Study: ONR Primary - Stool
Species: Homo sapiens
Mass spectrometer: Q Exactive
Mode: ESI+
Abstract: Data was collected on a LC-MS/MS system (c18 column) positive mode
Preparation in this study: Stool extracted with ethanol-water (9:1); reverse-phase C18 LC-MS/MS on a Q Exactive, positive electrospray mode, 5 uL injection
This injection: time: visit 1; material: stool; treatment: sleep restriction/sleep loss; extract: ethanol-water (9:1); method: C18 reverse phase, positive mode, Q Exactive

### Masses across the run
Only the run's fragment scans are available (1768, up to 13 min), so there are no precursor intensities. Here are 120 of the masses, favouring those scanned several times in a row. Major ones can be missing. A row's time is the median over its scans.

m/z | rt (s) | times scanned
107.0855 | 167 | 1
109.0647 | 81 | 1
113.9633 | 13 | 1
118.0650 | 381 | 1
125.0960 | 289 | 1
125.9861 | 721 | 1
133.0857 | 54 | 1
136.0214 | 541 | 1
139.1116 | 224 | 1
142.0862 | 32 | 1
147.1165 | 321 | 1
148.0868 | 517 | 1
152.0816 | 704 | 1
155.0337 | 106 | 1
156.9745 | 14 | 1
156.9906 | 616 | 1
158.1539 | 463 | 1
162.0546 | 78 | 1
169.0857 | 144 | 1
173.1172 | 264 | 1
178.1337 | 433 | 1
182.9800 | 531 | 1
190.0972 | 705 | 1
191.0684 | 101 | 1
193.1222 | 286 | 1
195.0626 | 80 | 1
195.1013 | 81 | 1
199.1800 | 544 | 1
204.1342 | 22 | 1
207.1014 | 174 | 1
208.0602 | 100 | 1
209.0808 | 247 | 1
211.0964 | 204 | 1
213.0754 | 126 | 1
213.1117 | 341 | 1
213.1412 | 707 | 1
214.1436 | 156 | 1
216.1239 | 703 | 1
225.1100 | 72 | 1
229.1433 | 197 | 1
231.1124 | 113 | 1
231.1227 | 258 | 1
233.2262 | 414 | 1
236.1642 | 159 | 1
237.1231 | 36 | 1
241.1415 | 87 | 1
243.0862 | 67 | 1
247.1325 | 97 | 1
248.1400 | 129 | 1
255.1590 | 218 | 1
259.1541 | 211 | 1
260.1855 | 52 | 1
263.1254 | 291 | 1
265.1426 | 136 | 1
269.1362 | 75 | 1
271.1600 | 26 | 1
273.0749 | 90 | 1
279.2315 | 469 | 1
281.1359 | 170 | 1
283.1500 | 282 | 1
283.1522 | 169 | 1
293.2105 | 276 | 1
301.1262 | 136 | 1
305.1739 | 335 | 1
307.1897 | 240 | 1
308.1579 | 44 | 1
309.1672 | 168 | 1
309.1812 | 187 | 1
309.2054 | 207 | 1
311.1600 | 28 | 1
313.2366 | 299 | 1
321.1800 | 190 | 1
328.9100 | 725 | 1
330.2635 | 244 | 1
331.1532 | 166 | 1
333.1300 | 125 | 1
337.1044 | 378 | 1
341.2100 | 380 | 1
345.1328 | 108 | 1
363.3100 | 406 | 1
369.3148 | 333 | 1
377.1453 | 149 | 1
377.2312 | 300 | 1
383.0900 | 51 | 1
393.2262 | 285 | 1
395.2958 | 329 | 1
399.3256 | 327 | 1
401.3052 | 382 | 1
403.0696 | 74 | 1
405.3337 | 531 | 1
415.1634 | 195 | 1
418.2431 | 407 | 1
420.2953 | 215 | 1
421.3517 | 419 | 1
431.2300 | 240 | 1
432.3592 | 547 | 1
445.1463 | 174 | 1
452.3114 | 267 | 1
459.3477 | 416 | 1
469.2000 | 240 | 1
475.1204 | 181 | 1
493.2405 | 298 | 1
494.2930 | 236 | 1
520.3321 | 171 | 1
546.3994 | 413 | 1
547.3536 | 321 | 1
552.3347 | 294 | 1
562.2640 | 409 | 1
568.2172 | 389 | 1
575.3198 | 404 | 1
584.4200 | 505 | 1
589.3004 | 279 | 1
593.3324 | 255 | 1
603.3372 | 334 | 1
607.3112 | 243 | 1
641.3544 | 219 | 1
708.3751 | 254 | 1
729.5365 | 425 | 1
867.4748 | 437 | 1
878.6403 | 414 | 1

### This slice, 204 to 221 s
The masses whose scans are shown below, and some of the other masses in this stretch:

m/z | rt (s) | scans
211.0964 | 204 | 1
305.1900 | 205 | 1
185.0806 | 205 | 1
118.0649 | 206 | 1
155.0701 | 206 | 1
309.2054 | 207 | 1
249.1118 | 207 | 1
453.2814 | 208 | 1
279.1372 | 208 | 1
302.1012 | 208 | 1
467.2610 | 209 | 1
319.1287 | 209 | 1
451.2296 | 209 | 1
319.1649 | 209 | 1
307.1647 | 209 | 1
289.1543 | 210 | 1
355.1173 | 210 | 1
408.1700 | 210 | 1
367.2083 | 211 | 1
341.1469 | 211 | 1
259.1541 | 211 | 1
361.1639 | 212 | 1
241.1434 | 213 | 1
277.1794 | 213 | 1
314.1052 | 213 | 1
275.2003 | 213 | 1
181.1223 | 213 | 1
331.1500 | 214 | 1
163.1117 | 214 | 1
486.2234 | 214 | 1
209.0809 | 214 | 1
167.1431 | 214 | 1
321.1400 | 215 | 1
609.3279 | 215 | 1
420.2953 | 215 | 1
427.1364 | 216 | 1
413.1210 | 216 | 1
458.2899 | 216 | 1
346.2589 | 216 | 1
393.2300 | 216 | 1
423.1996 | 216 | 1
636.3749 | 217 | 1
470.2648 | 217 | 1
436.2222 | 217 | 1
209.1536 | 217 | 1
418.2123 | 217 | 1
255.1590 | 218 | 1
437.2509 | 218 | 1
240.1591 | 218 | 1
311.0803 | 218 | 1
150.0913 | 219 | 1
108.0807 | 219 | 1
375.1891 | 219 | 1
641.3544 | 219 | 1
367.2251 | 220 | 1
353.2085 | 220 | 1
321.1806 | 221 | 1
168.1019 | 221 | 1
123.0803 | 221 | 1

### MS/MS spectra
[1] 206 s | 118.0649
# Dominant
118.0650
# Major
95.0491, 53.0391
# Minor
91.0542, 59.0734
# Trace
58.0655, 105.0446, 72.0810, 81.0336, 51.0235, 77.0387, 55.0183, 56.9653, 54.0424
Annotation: Precursor loses HCN to 91.0542. Tentative composition C8H8N+.

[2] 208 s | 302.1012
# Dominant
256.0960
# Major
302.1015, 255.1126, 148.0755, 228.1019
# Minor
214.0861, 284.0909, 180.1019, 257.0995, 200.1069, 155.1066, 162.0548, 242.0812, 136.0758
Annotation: Precursor loses H2O to 284.0909, CH2O2 to 256.0960, C2H2O3 to 228.1019. Peaks explained: 256.0960 C15H14NO3+, 228.1019 C14H14NO2+, 214.0861 C13H12NO2+, 148.0755 C9H10NO+. Tentative composition C16H16NO5+.

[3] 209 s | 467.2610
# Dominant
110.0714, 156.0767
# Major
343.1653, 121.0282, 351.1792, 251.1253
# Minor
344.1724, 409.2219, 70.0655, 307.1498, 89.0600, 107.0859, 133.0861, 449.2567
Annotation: By mass alone: 156.0767 C6H10N3O2+, 110.0714 C5H8N3+, 107.0859 C8H11+, 89.0600 C4H9O2+, 70.0655 C4H8N+. Tentative formulas, best first: C21H35N6O6+, score 0.13. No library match.

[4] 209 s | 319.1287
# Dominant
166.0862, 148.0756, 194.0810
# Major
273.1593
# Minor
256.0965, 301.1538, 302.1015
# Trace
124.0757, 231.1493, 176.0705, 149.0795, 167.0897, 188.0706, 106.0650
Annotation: Tentative composition C16H19N2O5+.

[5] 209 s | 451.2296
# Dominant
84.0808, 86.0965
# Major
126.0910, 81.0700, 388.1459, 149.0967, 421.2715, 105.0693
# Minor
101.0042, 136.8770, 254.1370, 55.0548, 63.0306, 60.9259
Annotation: By mass alone: 149.0967 C10H13O+, 126.0910 C7H12NO+, 86.0965 C5H12N+, 84.0808 C5H10N+, 81.0700 C6H9+. No confident formula. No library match.

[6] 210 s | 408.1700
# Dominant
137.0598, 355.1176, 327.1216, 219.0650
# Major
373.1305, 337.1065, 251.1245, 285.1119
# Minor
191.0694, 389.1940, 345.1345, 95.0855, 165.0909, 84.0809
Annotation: By mass alone: 95.0855 C7H11+, 84.0809 C5H10N+. No confident formula. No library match.

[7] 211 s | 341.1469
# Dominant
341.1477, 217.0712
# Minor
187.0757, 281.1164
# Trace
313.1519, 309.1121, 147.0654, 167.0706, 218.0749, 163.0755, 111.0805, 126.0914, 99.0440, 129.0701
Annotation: Fragments: 313.1519 C16H22N2NaO3+, 187.0757 C12H11O2+, 167.0706 C9H11O3+, 147.0654 C6H11O4+. Tentative composition C17H22N2NaO4+.

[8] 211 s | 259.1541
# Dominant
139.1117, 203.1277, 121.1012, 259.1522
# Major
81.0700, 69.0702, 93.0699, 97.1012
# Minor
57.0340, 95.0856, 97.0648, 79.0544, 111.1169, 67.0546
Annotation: Precursor loses C6H10O5 to 97.1012. Tentative formulas, best first: C13H23O5+, score 0.85. The first would be C13H22O5 as [M+H]+. Assuming C13H23O5+: assigned ions: 203.1277 C10H19O4+, 139.1117 C9H15O+, 121.1012 C9H13+. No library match.

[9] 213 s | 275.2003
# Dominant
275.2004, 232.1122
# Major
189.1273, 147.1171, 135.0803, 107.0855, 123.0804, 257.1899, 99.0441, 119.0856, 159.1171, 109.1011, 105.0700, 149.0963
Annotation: Precursor loses H2O to 257.1899. Assigned ions: 257.1899 C18H25O+, 189.1273 C13H17O+, 147.1171 C11H15+, 135.0803 C9H11O+, 123.0804 C8H11O+, 107.0855 C8H11+. Ion formula C18H27O2+; adduct and structure open.

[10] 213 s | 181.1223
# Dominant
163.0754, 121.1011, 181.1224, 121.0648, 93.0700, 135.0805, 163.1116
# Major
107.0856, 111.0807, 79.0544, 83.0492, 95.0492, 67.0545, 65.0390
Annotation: Precursor loses H2O to 163.1116, C2H6O to 135.0805, C2H4O2 to 121.1011. By mass alone: 163.1116 C11H15O+, 135.0805 C9H11O+, 121.1011 C9H13+, 121.0648 C8H9O+, 93.0700 C7H9+. No confident formula. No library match.

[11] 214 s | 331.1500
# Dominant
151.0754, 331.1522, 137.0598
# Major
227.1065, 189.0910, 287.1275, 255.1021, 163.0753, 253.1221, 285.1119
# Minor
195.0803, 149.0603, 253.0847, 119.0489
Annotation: By mass alone: 151.0754 C9H11O2+, 137.0598 C8H9O2+. Tentative formulas, best first: C17H24NaO5+, score 0.10. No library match.

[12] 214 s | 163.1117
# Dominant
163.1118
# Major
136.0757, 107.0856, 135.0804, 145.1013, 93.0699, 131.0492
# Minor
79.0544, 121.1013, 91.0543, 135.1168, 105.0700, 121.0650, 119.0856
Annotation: Precursor loses H2O to 145.1013, CO to 135.1168, C2H4 to 135.0804, C2H2O to 121.1013. Ion formula C11H15O+; adduct and structure open.

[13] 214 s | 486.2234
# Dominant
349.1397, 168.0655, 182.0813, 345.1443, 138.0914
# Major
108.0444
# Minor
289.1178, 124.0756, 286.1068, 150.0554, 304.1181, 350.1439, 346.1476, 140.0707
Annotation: By mass alone: 168.0655 C8H10NO3+, 140.0707 C7H10NO2+, 138.0914 C8H12NO+, 124.0756 C7H10NO+, 108.0444 C6H6NO+. Tentative formulas, best first: C25H32N3O7+, score 0.21. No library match.

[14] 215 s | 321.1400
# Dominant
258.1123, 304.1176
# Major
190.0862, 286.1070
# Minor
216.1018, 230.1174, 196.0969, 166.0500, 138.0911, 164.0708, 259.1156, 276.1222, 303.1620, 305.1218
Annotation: By mass alone: 138.0911 C8H12NO+. No confident formula. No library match.

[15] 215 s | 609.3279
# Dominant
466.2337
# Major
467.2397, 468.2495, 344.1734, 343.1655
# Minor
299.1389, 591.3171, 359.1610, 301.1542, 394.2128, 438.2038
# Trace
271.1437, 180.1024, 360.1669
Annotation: Assigned product ions: 468.2495 C26H34N3O5+, 466.2337 C26H32N3O5+. C33H45N4O7+; most likely C33H44N4O7 as [M+H]+. No structure assigned. Likely class: Tetrapyrroles and derivatives.

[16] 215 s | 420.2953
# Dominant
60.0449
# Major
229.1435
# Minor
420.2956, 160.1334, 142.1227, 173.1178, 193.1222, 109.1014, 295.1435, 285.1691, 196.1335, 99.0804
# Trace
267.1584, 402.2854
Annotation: Peaks explained: 229.1435 C12H21O4+, 193.1222 C12H17O2+, 173.1178 C9H17O3+, 160.1334 C8H18NO2+, 142.1227 C8H16NO+, 60.0449 C2H6NO+. Formula only (level 4): C21H41NO7, [M+H]+.

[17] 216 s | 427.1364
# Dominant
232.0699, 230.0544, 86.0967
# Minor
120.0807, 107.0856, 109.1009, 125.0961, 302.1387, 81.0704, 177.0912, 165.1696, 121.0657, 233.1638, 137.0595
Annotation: By mass alone: 125.0961 C8H13O+, 120.0807 C8H10N+, 109.1009 C8H13+, 107.0856 C8H11+, 86.0967 C5H12N+. No confident formula. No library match.

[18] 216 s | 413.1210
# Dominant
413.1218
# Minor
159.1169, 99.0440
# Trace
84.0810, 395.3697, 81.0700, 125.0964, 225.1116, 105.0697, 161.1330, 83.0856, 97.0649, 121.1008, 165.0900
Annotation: By mass alone: 159.1169 C12H15+, 125.0964 C8H13O+, 99.0440 C5H7O2+, 84.0810 C5H10N+, 81.0700 C6H9+. No confident formula. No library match.

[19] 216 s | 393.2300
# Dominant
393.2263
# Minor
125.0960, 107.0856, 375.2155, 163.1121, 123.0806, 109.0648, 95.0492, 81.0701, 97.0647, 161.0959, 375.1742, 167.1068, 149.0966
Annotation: By mass alone: 163.1121 C11H15O+, 125.0960 C8H13O+, 123.0806 C8H11O+, 109.0648 C7H9O+, 107.0856 C8H11+. No confident formula. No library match.

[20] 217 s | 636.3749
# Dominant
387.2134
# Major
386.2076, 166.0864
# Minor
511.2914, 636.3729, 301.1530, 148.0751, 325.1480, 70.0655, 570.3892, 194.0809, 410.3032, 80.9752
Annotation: By mass alone: 166.0864 C9H12NO2+, 70.0655 C4H8N+. Tentative formulas, best first: C29H61NNaO8P2+, score 0.14. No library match.

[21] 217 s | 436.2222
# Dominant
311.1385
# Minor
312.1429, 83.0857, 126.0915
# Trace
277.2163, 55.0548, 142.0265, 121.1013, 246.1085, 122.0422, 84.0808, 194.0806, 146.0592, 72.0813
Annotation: Tentative composition C25H30N3O4+. This ion alone may not settle the call.

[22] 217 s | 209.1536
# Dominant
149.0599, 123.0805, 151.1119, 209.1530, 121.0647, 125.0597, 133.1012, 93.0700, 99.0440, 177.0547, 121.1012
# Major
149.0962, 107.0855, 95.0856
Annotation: Assigned product ions: 151.1119 C10H15O+, 123.0805 C8H11O+, 121.0647 C8H9O+. Ion formula C13H21O2+; adduct and structure open.

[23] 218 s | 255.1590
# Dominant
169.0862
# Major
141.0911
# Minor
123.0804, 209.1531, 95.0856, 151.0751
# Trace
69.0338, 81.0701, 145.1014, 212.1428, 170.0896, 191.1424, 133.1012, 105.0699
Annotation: Ion formula C14H23O4+; adduct and structure open.

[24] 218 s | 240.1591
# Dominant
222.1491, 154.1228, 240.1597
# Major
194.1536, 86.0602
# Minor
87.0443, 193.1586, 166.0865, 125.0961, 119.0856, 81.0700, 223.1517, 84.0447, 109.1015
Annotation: Assigned ions: 222.1491 C13H20NO2+, 154.1228 C9H16NO+. C13H22NO3+; most likely C13H21NO3 as [M+H]+. No structure assigned.

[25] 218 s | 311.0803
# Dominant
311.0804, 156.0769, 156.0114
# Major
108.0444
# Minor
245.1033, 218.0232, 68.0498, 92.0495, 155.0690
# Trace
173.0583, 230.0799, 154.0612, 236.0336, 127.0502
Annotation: C12H14N4O4S, seen as [M+H]+. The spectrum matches Sulfadimethoxine, COc1cc(NS(=O)(=O)c2ccc(N)cc2)nc(OC)n1 (MSI level 2). The spectrum does not separate it from Sulfadoxine (COc1ncnc(NS(=O)(=O)c2ccc(N)cc2)c1OC). Belongs to Benzenoids > Benzene and substituted derivatives.

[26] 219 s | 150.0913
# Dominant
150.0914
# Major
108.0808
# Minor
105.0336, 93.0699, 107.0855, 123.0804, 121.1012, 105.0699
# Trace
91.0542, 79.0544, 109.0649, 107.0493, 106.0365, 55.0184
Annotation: Fragments: 108.0808 C7H10N+, 107.0855 C8H11+, 105.0336 C7H5O+, 93.0699 C7H9+. Ion formula C9H12NO+; adduct and structure open.

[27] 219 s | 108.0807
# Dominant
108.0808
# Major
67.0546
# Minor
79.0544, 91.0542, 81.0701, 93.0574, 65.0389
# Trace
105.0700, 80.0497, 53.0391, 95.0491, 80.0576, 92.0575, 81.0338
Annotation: Ion formula C7H10N+; adduct and structure open.

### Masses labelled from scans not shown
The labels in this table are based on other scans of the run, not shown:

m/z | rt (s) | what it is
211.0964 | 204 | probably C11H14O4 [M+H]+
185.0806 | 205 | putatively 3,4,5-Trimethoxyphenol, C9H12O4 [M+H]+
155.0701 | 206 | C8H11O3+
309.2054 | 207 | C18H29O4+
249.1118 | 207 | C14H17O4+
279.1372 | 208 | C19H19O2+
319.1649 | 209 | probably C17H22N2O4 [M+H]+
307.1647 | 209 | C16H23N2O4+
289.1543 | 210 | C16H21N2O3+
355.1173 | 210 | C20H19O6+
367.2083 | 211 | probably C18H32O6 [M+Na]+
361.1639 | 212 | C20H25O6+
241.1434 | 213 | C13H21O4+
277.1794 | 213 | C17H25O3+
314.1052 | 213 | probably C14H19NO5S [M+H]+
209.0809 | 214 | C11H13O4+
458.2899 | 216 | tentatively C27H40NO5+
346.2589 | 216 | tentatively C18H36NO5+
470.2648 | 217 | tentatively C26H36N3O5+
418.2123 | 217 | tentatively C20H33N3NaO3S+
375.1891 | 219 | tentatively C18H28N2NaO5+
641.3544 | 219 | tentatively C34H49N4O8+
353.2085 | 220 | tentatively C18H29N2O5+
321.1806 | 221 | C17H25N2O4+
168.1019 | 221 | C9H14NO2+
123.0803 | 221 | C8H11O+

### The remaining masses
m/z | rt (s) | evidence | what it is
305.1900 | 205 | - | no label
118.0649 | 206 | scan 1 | tentatively C8H8N+
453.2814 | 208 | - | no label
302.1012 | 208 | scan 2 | tentatively C16H16NO5+
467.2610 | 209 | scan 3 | no label
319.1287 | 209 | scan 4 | tentatively C16H19N2O5+
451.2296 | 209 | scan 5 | no label
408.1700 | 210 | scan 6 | no label
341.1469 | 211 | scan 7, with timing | probably [M+Na]+ of the molecule that gives 319.1649 (C17H22N2O4)
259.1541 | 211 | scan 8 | no label
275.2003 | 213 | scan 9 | C18H27O2+
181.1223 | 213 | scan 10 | no label
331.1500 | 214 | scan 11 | no label
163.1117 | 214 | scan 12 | C11H15O+
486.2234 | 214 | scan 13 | no label
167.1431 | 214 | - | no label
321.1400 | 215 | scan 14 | no label
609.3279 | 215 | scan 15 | probably C33H44N4O7 [M+H]+
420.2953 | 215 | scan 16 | probably C21H41NO7 [M+H]+
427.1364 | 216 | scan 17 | no label
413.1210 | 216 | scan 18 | no label
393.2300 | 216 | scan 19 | no label
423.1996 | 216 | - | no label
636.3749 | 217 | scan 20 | no label
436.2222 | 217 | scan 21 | tentatively C25H30N3O4+
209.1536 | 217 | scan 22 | C13H21O2+
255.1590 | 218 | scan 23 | C14H23O4+
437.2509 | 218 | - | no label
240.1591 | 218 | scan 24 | probably C13H21NO3 [M+H]+
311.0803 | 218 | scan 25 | putatively Sulfadimethoxine or an isomer, C12H14N4O4S [M+H]+, often an added standard
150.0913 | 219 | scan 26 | C9H12NO+
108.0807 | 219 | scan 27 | C7H10N+
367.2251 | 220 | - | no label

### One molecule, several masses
- At 209 s, 2 masses probably come from one molecule, C17H22N2O4: 319.1649 [M+H]+ and 341.1469 [M+Na]+.